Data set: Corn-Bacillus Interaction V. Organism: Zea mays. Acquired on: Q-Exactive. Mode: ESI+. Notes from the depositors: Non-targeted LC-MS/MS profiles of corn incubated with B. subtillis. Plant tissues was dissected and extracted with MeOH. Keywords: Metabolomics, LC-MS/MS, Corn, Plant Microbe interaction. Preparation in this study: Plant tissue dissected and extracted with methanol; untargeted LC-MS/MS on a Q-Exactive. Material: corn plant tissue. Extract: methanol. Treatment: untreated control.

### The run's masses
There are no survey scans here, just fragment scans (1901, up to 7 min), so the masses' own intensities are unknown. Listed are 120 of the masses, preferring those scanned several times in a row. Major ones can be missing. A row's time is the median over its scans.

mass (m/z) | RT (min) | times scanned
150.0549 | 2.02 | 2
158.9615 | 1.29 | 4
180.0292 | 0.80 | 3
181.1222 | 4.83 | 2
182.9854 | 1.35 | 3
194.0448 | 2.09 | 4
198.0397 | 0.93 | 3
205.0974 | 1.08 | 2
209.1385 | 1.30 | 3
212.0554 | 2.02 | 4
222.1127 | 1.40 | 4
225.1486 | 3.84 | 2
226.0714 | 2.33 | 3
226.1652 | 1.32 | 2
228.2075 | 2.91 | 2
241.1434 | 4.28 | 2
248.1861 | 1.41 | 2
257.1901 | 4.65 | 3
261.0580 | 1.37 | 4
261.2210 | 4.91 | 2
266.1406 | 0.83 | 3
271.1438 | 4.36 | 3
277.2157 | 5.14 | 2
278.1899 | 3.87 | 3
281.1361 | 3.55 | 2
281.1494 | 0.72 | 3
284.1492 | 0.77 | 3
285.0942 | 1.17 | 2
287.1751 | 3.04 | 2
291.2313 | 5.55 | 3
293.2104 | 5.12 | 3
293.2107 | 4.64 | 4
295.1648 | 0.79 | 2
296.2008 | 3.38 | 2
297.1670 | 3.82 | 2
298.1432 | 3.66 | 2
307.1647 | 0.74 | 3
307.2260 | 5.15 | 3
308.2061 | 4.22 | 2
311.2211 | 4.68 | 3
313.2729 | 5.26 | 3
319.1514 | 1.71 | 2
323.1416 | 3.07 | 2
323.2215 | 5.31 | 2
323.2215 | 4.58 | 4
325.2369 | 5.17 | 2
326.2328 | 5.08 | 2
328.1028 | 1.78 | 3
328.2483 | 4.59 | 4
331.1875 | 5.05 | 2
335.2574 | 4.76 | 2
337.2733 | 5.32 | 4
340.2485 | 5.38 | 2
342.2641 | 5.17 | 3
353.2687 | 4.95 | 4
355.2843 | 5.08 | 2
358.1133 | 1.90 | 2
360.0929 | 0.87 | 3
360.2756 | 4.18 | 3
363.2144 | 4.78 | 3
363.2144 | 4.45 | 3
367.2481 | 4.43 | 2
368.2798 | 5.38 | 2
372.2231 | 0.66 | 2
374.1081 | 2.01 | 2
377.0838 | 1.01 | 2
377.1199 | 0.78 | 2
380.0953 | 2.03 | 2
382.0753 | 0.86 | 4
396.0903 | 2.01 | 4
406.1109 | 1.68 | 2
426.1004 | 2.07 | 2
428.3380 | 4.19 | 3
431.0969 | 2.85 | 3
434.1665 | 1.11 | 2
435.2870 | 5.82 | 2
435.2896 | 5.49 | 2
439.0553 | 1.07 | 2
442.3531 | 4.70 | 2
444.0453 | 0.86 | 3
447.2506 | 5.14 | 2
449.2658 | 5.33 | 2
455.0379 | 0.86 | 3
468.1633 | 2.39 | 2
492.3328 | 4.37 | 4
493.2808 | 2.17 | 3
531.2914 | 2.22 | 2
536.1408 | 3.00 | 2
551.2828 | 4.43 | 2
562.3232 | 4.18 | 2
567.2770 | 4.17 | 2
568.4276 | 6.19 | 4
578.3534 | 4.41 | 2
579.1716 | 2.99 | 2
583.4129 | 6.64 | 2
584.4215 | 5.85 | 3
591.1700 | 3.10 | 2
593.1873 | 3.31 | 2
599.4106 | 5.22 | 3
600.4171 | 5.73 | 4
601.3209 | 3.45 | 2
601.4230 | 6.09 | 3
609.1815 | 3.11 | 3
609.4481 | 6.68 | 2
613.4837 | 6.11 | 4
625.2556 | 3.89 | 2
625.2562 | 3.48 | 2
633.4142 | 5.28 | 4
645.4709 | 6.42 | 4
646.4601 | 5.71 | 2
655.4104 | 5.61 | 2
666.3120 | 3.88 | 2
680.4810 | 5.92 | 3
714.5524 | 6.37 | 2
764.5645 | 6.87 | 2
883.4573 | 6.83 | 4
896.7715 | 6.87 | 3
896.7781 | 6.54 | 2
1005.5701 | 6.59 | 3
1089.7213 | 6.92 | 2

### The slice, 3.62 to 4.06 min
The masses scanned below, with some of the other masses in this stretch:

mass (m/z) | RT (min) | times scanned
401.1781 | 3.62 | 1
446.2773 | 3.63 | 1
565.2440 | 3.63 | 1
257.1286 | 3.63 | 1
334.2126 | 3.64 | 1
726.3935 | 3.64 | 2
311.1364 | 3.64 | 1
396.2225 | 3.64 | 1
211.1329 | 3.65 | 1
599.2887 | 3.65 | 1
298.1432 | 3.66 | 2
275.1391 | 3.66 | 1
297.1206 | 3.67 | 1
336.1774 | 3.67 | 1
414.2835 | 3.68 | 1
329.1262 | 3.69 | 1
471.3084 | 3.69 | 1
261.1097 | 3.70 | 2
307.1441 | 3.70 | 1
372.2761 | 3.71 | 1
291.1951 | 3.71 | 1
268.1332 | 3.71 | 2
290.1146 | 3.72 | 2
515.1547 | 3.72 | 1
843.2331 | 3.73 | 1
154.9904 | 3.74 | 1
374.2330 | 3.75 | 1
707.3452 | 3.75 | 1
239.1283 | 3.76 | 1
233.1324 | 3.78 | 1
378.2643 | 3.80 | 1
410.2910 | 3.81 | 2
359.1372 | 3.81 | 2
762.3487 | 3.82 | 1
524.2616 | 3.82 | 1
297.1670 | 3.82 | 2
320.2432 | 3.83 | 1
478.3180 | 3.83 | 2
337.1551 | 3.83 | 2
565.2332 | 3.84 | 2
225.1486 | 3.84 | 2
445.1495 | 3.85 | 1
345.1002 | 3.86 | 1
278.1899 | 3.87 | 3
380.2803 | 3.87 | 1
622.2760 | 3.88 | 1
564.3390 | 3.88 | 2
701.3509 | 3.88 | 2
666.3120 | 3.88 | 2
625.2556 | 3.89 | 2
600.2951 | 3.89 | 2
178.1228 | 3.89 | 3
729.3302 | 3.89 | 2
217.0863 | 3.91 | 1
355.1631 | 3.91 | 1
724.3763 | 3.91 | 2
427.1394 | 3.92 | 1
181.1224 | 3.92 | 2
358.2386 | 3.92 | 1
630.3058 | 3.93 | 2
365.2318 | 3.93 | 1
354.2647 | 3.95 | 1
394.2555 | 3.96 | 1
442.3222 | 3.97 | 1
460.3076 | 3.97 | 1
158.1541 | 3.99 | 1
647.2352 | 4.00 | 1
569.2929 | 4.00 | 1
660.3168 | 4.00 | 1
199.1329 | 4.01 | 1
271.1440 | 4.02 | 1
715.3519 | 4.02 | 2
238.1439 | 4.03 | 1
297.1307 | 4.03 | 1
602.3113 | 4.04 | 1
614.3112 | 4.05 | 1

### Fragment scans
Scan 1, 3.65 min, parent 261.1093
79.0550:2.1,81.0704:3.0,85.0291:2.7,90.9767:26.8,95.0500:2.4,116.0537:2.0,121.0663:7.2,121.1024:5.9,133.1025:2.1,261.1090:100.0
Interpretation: Ion formula probably C13H18NaO4+. A better scan would help confirm this.

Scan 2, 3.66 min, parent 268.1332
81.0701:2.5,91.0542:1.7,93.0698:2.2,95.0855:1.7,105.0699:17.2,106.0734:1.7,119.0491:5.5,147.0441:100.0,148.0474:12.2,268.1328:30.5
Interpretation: Ion formula C17H18NO2+; adduct and structure open. Likely class: Cinnamic acids and derivatives.
Peaks:
  105.0699 = C8H9+
  119.0491 = C8H7O+
  147.0441 = C9H7O2+
  268.1328 = C17H18NO2+ (precursor)

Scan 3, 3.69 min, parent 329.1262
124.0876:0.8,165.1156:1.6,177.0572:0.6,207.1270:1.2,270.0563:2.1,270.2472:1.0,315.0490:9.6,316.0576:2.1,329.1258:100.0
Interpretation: Ion formula C19H18N2NaO2+; adduct and structure open. Another ion of the same compound would help confirm this.

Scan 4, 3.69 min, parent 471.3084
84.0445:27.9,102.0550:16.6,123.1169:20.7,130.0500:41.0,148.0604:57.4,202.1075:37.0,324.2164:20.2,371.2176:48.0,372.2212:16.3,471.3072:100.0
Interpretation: Ion formula probably C24H43N2O7+. A better scan would help confirm this.
Peaks:
  84.0445 = C4H6NO+
  102.0550 = C4H8NO2+
  123.1169 = C9H15+
  130.0500 = C5H8NO3+
  148.0604 = C5H10NO4+
  202.1075 = C9H16NO4+
  324.2164 = C18H30NO4+
  371.2176 = C18H31N2O6+
  471.3072 = C24H43N2O7+ (precursor)

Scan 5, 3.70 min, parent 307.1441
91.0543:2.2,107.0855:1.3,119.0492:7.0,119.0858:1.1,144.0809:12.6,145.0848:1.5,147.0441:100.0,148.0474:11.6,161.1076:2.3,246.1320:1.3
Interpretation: [M+H]+ of C19H18N2O2; best candidate, uncertain: O=C(C=Cc1ccc(O)cc1)NCCc1c[nH]c2ccccc12.
Chance of each structure for C19H18N2O2 [M+H]+:
  0.57 O=C(C=Cc1ccc(O)cc1)NCCc1c[nH]c2ccccc12
  0.03 O=C(C=Cc1ccc(O)cc1)NCCc1cc2ccccc2[nH]1
  0.40 other
Peaks:
  119.0492 = C8H7O+
  144.0809 = C10H10N+
  147.0441 = C9H7O2+

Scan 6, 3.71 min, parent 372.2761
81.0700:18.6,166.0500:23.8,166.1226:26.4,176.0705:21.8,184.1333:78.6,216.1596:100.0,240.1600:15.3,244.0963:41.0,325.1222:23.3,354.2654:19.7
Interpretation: Ion formula probably C20H38NO5+.
Peaks:
  81.0700 = C6H9+
  166.0500 = C8H8NO3+
  166.1226 = C10H16NO+
  176.0705 = C10H10NO2+
  184.1333 = C10H18NO2+
  216.1596 = C11H22NO3+
  240.1600 = C13H22NO3+
  354.2654 = C20H36NO4+ (loss of H2O)

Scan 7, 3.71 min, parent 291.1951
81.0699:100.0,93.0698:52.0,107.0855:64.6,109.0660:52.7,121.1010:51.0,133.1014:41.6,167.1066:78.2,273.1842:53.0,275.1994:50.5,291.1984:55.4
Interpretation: Ion formula C18H27O3+; adduct and structure open.
Peaks:
  81.0699 = C6H9+
  93.0698 = C7H9+
  107.0855 = C8H11+
  133.1014 = C10H13+
  167.1066 = C10H15O2+
  273.1842 = C18H25O2+ (loss of H2O)
  291.1984 = C18H27O3+ (precursor)

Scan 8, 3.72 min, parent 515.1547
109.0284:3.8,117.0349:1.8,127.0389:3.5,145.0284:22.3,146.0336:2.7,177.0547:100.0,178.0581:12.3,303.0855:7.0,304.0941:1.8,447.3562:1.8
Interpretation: C26H27O11+; most likely C26H26O11 as [M+H]+. No structure assigned. Likely class: Cinnamic acids and derivatives.
Chance of each structure for C26H28O12 [M+H-H2O]+:
  0.09 COc1cc(C=CC(=O)OC2C(O)C(O)C(O)C(OC(=O)C=Cc3ccc(O)c(OC)c3)C2O)ccc1O
  0.06 COc1cc(C=CC(=O)OC2C(O)C(O)C(OC(=O)C=Cc3ccc(O)c(OC)c3)C(O)C2O)ccc1O
  0.85 other
Peaks:
  145.0284 = C9H5O2+
  177.0547 = C10H9O3+
  303.0855 = C16H15O6+

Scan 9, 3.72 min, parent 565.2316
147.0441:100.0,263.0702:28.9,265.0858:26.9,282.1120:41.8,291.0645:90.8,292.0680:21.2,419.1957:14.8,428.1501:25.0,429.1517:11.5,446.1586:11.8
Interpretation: [M+H]+ of C34H32N2O6; best candidate, uncertain: O=C(C=Cc1ccc2c(c1)C(C(=O)NCCc1ccc(O)cc1)C(c1ccc(O)cc1)O2)NCCc1ccc(O)cc1.
Chance of each structure for C34H32N2O6 [M+H]+:
  0.60 O=C(C=Cc1ccc2c(c1)C(C(=O)NCCc1ccc(O)cc1)C(c1ccc(O)cc1)O2)NCCc1ccc(O)cc1
  0.40 other
Peaks:
  147.0441 = C9H7O2+
  263.0702 = C17H11O3+
  265.0858 = C17H13O3+
  282.1120 = C17H16NO3+
  291.0645 = C18H11O4+
  419.1957 = C25H27N2O4+
  428.1501 = C26H22NO5+
  446.1586 = C26H24NO6+

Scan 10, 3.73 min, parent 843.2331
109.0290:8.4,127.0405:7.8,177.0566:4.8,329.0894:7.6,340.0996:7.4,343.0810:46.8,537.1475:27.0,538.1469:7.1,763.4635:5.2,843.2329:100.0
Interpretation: [M+Na]+ of C38H44O20; a weak lead is COc1cc(C=CC(=O)OCC2OC(COC(C)=O)(OC3OC(COC(C)=O)C(O)C(O)C3OC(C)=O)C(OC(=O)C=Cc3ccc(O)c(OC)c3)C2O)ccc1O or something close to it. A better scan would help confirm this.
Chance of each structure for C38H44O20 [M+Na]+:
  0.07 COc1cc(C=CC(=O)OCC2OC(COC(C)=O)(OC3OC(COC(C)=O)C(O)C(O)C3OC(C)=O)C(OC(=O)C=Cc3ccc(O)c(OC)c3)C2O)ccc1O
  0.03 Smiglaside C (Not validated), COc1cc(C=CC(=O)OCC2OC(CO)(OC3OC(COC(C)=O)C(OC(C)=O)C(O)C3OC(C)=O)C(OC(=O)C=Cc3ccc(O)c(OC)c3)C2O)ccc1O
  0.90 other
Peaks:
  109.0290 = C6H5O2+
  537.1475 = C21H29O16+
  843.2329 = C38H44NaO20+ (precursor)

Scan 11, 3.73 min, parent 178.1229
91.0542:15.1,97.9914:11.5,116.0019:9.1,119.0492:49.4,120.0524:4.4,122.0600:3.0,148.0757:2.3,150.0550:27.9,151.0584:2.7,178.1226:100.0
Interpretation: Ion formula C11H16NO+; adduct and structure open.
Peaks:
  91.0542 = C7H7+ (loss of C4H9NO)
  119.0492 = C8H7O+ (loss of C3H9N)
  122.0600 = C7H8NO+ (loss of C4H8)
  148.0757 = C9H10NO+ (loss of C2H6)
  178.1226 = C11H16NO+ (precursor)

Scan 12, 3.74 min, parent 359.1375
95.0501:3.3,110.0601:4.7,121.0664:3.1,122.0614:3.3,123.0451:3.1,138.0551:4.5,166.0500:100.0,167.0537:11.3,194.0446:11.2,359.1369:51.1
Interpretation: [M+Na]+ of C20H20N2O3; best candidate, uncertain: COc1cc(C=CC(=O)NCCc2c[nH]c3ccccc23)ccc1O. Another ion of the same compound would help confirm this.
Peaks:
  110.0601 = C6H8NO+
  138.0551 = C7H8NO2+
  166.0500 = C8H8NO3+
  194.0446 = C10H7N2NaO+•
  359.1369 = C20H20N2NaO3+ (precursor)

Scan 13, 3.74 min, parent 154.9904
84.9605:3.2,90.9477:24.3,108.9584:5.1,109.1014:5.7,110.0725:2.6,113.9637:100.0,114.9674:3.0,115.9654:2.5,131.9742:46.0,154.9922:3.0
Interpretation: Likely inorganic or metal-containing ion.

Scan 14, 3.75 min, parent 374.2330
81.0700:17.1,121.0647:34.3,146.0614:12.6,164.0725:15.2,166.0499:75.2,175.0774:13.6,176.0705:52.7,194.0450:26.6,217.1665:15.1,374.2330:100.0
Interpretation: Ion formula probably C22H32NO4+.
Peaks:
  81.0700 = C6H9+
  121.0647 = C8H9O+
  166.0499 = C8H8NO3+
  176.0705 = C10H10NO2+
  194.0450 = C9H8NO4+
  374.2330 = C22H32NO4+ (precursor)

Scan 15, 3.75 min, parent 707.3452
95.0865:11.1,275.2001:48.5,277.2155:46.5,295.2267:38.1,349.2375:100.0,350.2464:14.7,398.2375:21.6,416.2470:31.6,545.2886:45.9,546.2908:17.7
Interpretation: Small ions: 95.0865 C7H11+. Formula: undetermined. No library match.

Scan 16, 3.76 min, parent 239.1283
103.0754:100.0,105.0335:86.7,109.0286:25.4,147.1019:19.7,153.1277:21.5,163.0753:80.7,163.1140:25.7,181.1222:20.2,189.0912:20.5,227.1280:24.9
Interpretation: Ion formula probably C13H19O4+. Likely class: Benzene and substituted derivatives.
Peaks:
  103.0754 = C5H11O2+
  105.0335 = C7H5O+
  109.0286 = C6H5O2+
  147.1019 = C7H15O3+ (loss of C6H4O)
  153.1277 = C10H17O+ (loss of C3H2O3)
  163.0753 = C10H11O2+ (loss of C3H8O2)
  181.1222 = C11H17O2+ (loss of C2H2O2)
  189.0912 = C12H13O2+

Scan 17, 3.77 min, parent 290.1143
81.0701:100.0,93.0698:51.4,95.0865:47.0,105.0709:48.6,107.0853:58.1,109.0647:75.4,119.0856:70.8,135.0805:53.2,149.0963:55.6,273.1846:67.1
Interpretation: Neutral losses: C2H8NO4P to 149.0963. Small ions: 149.0963 C10H13O+, 119.0856 C9H11+, 107.0853 C8H11+, 105.0709 C8H9+, 95.0865 C7H11+, 93.0698 C7H9+, 81.0701 C6H9+. Formula candidates: C12H21NO5P+ 0.13. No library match.

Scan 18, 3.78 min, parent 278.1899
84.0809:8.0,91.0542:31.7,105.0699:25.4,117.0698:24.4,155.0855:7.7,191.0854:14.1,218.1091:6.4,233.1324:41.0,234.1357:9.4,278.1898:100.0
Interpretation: Amitriptyline, C20H23N, [M+H]+, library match (level 2). SMILES c1cccc2c1C(=CCCN(C)C)c1ccccc1CC2.
Peaks:
  84.0809 = C5H10N+
  91.0542 = C7H7+ benzyl/tropylium
  105.0699 = C8H9+
  117.0698 = C9H9+
  155.0855 = C12H11+
  191.0854 = C15H11+ (loss of C5H13N)
  218.1091 = C17H14+•
  233.1324 = C18H17+ (loss of C2H7N)
  278.1898 = C20H24N+ (precursor)

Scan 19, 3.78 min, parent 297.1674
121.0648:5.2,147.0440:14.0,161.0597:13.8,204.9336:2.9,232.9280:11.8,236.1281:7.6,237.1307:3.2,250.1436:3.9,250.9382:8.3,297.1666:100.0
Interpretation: Likely inorganic or metal-containing ion. A better scan would help confirm this.

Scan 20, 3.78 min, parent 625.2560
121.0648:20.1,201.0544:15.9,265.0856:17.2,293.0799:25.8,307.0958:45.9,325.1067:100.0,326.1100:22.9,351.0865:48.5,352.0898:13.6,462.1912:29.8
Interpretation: Level 3: C36H36N2O8 | [M+H]+ | Grossamide or its isomer or isomer | COc1cc(C2Oc3c(OC)cc(C=CC(=O)NCCc4ccc(O)cc4)cc3C2C(=O)NCCc2ccc(O)cc2)ccc1O.
Peaks:
  121.0648 = C8H9O+
  265.0856 = C17H13O3+
  307.0958 = C19H15O4+
  325.1067 = C19H17O5+
  351.0865 = C20H15O6+
  462.1912 = C27H28NO6+

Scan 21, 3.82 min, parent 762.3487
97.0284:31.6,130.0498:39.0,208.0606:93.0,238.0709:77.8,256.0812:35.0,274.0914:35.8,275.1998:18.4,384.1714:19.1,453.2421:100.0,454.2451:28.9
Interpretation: Small ions: 130.0498 C5H8NO3+. Formula: undetermined. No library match.

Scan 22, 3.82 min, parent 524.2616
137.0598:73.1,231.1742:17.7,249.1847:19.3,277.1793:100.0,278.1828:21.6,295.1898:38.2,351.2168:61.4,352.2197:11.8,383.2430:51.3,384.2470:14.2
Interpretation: Neutral losses: C2H8NO4P to 383.2430. Formula: undetermined. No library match.

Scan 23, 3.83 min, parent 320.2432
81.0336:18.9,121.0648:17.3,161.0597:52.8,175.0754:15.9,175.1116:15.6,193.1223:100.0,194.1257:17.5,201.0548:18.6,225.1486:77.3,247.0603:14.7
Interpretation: Ion formula probably C16H34NO5+. This spectrum alone may not be enough to confirm it.

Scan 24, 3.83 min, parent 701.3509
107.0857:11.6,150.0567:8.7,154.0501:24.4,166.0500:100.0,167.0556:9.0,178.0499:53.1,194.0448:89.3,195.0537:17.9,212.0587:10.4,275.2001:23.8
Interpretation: Small ions: 107.0857 C8H11+. Formula candidates: C40H47F2N4O5+ 0.60; C43H46FN4O4+ 0.34. Top candidate: [M+H]+ of C40H46F2N4O5. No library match.

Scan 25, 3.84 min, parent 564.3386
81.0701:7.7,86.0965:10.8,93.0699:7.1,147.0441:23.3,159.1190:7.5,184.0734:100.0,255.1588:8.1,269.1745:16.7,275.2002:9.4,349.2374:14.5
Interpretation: Small ions: 93.0699 C7H9+, 86.0965 C5H12N+, 81.0701 C6H9+. Formula: undetermined. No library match.

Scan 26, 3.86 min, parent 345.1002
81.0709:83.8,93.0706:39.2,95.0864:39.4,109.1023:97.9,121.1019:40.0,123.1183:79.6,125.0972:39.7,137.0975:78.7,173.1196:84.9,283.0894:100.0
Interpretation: Ion formula probably C19H18KN2O2+. Another ion of the same compound would help confirm this.

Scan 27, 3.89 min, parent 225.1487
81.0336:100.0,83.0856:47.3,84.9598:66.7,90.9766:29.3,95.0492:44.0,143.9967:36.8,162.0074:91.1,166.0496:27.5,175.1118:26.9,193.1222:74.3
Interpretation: C13H21O3+; most likely C13H20O3 as [M+H]+. No structure assigned.
Chance of each structure for C13H20O3 [M+H]+:
  0.35 methyl 8-(furan-2-yl)octanoate, COC(=O)CCCCCCCc1ccco1
  0.65 other
Peaks:
  81.0336 = C5H5O+
  83.0856 = C6H11+
  95.0492 = C6H7O+
  175.1118 = C12H15O+
  193.1222 = C12H17O2+ (loss of CH4O)

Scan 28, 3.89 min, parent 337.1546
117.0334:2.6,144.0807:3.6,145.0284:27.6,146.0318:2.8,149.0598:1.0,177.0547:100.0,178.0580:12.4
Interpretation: Comes out with scan 12, and the two masses fit one molecule, C20H20N2O3, as [M+Na]+ there and [M+H]+ here. Likely COc1cc(C=CC(=O)NCCc2c[nH]c3ccccc23)ccc1O (C20H20N2O3, [M+H]+).
Chance of each structure for C20H20N2O3 [M+H]+:
  0.76 COc1cc(C=CC(=O)NCCc2c[nH]c3ccccc23)ccc1O
  0.24 other
Peaks:
  145.0284 = C9H5O2+
  177.0547 = C10H9O3+ feruloyl acylium

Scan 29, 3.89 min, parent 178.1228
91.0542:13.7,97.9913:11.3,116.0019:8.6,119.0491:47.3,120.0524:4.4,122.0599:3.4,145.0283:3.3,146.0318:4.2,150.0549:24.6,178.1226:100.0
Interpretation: Ion formula C11H16NO+; adduct and structure open.
Peaks:
  91.0542 = C7H7+ (loss of C4H9NO)
  119.0491 = C8H7O+ (loss of C3H9N)
  122.0599 = C7H8NO+ (loss of C4H8)
  178.1226 = C11H16NO+ (precursor)

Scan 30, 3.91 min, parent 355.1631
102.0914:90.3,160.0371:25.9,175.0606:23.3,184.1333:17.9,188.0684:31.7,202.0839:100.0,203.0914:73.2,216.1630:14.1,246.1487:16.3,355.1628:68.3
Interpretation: Formula: undetermined. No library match.

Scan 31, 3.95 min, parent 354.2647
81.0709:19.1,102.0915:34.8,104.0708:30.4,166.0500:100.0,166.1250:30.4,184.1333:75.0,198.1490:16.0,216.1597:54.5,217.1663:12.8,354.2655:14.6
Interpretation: Small ions: 104.0708 C4H10NO2+, 81.0709 C6H9+. Formula: undetermined. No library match.

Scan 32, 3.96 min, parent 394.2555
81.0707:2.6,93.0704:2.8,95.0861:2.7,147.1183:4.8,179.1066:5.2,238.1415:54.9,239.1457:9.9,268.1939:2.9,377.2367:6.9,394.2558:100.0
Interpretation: Ion formula probably C20H37NNaO5+.
Peaks:
  81.0707 = C6H9+
  93.0704 = C7H9+
  95.0861 = C7H11+
  179.1066 = C11H15O2+
  238.1415 = C11H21NNaO3+
  394.2558 = C20H37NNaO5+ (precursor)

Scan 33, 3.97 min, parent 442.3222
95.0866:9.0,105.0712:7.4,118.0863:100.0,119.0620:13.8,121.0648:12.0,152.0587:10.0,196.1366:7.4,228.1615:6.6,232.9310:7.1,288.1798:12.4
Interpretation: Small ions: 118.0863 C5H12NO2+, 95.0866 C7H11+. Formula: undetermined. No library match.

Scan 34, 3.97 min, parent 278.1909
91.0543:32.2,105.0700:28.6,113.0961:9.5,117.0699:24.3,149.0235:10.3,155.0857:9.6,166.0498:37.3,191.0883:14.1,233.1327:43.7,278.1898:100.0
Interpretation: Ion formula C20H24N+; adduct and structure open. Likely class: Dibenzocycloheptenes.
Peaks:
  91.0543 = C7H7+
  105.0700 = C8H9+
  117.0699 = C9H9+
  155.0857 = C12H11+
  233.1327 = C18H17+ (loss of C2H7N)
  278.1898 = C20H24N+ (precursor)

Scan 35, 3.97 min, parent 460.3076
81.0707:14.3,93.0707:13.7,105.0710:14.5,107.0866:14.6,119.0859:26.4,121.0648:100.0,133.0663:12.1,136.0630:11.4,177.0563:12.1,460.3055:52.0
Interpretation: Ion formula probably C27H42NO5+.
Peaks:
  81.0707 = C6H9+
  93.0707 = C7H9+
  107.0866 = C8H11+
  119.0859 = C9H11+
  121.0648 = C8H9O+
  177.0563 = C13H7N+•
  460.3055 = C27H42NO5+ (precursor)

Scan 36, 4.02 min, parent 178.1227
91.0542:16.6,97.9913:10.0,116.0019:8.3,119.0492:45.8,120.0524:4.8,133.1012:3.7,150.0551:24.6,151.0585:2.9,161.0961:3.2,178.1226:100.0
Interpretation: Ion formula C11H16NO+; adduct and structure open.
Peaks:
  91.0542 = C7H7+ (loss of C4H9NO)
  119.0492 = C8H7O+ (loss of C3H9N)
  133.1012 = C10H13+ (loss of CH3NO)
  161.0961 = C11H13O+ (loss of NH3)
  178.1226 = C11H16NO+ (precursor)

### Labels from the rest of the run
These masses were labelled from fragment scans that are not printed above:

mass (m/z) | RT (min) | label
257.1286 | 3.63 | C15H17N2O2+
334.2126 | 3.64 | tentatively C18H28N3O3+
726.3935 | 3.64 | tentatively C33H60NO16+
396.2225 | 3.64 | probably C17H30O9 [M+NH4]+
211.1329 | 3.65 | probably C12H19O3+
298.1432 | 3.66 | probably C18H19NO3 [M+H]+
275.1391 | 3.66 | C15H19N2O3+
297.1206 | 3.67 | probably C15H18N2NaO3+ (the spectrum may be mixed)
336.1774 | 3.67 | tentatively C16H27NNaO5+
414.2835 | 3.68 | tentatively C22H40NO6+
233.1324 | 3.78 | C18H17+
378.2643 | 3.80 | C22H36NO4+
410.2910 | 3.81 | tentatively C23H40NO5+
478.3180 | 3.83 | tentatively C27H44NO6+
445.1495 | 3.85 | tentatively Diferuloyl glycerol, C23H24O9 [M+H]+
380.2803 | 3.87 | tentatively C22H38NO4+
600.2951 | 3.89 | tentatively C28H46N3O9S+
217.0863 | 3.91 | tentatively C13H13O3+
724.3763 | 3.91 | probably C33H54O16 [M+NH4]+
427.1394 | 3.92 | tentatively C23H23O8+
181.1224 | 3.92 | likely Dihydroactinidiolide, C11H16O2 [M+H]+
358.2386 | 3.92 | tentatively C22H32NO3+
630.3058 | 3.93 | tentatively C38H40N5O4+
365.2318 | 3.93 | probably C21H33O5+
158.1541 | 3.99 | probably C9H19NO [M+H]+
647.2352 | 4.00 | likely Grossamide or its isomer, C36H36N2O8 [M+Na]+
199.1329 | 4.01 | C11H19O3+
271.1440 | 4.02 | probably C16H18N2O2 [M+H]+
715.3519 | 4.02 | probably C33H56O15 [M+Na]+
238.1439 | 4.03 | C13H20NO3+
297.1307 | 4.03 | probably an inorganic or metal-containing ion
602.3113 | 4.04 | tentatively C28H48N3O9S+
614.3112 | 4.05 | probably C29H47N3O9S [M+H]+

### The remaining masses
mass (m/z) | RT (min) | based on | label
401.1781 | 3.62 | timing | probably [M+Na]+ of the molecule that gives 396.2225 (C17H30O9)
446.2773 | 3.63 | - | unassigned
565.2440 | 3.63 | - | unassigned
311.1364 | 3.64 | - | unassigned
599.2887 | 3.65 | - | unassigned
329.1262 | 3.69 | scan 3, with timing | probably [M+Na]+ of the molecule that gives 307.1441 (tentatively O=C(C=Cc1ccc(O)cc1)NCCc1c[nH]c2ccccc12)
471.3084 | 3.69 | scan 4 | tentatively C24H43N2O7+
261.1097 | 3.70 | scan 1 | tentatively C13H18NaO4+
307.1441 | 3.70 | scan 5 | tentatively O=C(C=Cc1ccc(O)cc1)NCCc1c[nH]c2ccccc12, C19H18N2O2 [M+H]+
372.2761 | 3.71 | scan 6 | tentatively C20H38NO5+
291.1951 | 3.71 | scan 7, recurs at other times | C18H27O3+ (perhaps background, or a peak's tail)
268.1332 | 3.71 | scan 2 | C17H18NO2+
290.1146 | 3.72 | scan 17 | unassigned
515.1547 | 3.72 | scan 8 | probably C26H26O11 [M+H]+
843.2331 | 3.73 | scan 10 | tentatively COc1cc(C=CC(=O)OCC2OC(COC(C)=O)(OC3OC(COC(C)=O)C(O)C(O)C3OC(C)=O)C(OC(=O)C=Cc3ccc(O)c(OC)c3)C2O)ccc1O or an isomer, C38H44O20 [M+Na]+
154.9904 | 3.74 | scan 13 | probably an inorganic or metal-containing ion
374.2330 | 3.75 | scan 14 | tentatively C22H32NO4+
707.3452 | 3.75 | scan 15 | unassigned
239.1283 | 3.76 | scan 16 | tentatively C13H19O4+
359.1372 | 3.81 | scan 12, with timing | probably [M+Na]+ of the molecule that gives 337.1551 (likely COc1cc(C=CC(=O)NCCc2c[nH]c3ccccc23)ccc1O)
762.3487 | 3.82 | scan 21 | unassigned
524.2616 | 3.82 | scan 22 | unassigned
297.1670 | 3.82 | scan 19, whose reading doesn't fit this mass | unassigned
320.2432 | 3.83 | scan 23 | tentatively C16H34NO5+
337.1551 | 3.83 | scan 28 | likely COc1cc(C=CC(=O)NCCc2c[nH]c3ccccc23)ccc1O, C20H20N2O3 [M+H]+
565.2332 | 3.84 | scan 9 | tentatively O=C(C=Cc1ccc2c(c1)C(C(=O)NCCc1ccc(O)cc1)C(c1ccc(O)cc1)O2)NCCc1ccc(O)cc1, C34H32N2O6 [M+H]+
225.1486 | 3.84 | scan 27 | probably C13H20O3 [M+H]+
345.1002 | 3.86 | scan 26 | tentatively C19H18KN2O2+
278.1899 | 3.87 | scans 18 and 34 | putatively Amitriptyline, C20H23N [M+H]+
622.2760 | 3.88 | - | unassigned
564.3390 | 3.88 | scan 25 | unassigned
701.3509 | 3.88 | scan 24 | unassigned
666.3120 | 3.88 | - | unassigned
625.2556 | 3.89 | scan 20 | tentatively Grossamide or its isomer, C36H36N2O8 [M+H]+
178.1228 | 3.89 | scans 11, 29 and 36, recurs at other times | C11H16NO+ (perhaps background, or a peak's tail)
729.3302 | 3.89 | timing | probably [M+Na]+ of the molecule that gives 724.3763 (C33H54O16)
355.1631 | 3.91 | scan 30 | unassigned
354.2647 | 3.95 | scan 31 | unassigned
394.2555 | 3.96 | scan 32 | tentatively C20H37NNaO5+
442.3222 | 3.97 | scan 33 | unassigned
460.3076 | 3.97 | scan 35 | tentatively C27H42NO5+
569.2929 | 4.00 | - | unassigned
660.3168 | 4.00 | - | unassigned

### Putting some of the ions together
- At 3.64 min, 2 masses probably come from one molecule, C17H30O9: 396.2225 [M+NH4]+ and 401.1781 [M+Na]+.
- At 3.70 min, 2 masses probably come from one molecule, tentatively O=C(C=Cc1ccc(O)cc1)NCCc1c[nH]c2ccccc12 (C19H18N2O2): 307.1441 [M+H]+ and 329.1262 [M+Na]+.
- At 3.83 min, 2 masses probably come from one molecule, likely COc1cc(C=CC(=O)NCCc2c[nH]c3ccccc23)ccc1O (C20H20N2O3): 337.1551 [M+H]+ and 359.1372 [M+Na]+.
- At 3.91 min, 2 masses probably come from one molecule, C33H54O16: 724.3763 [M+NH4]+ and 729.3302 [M+Na]+.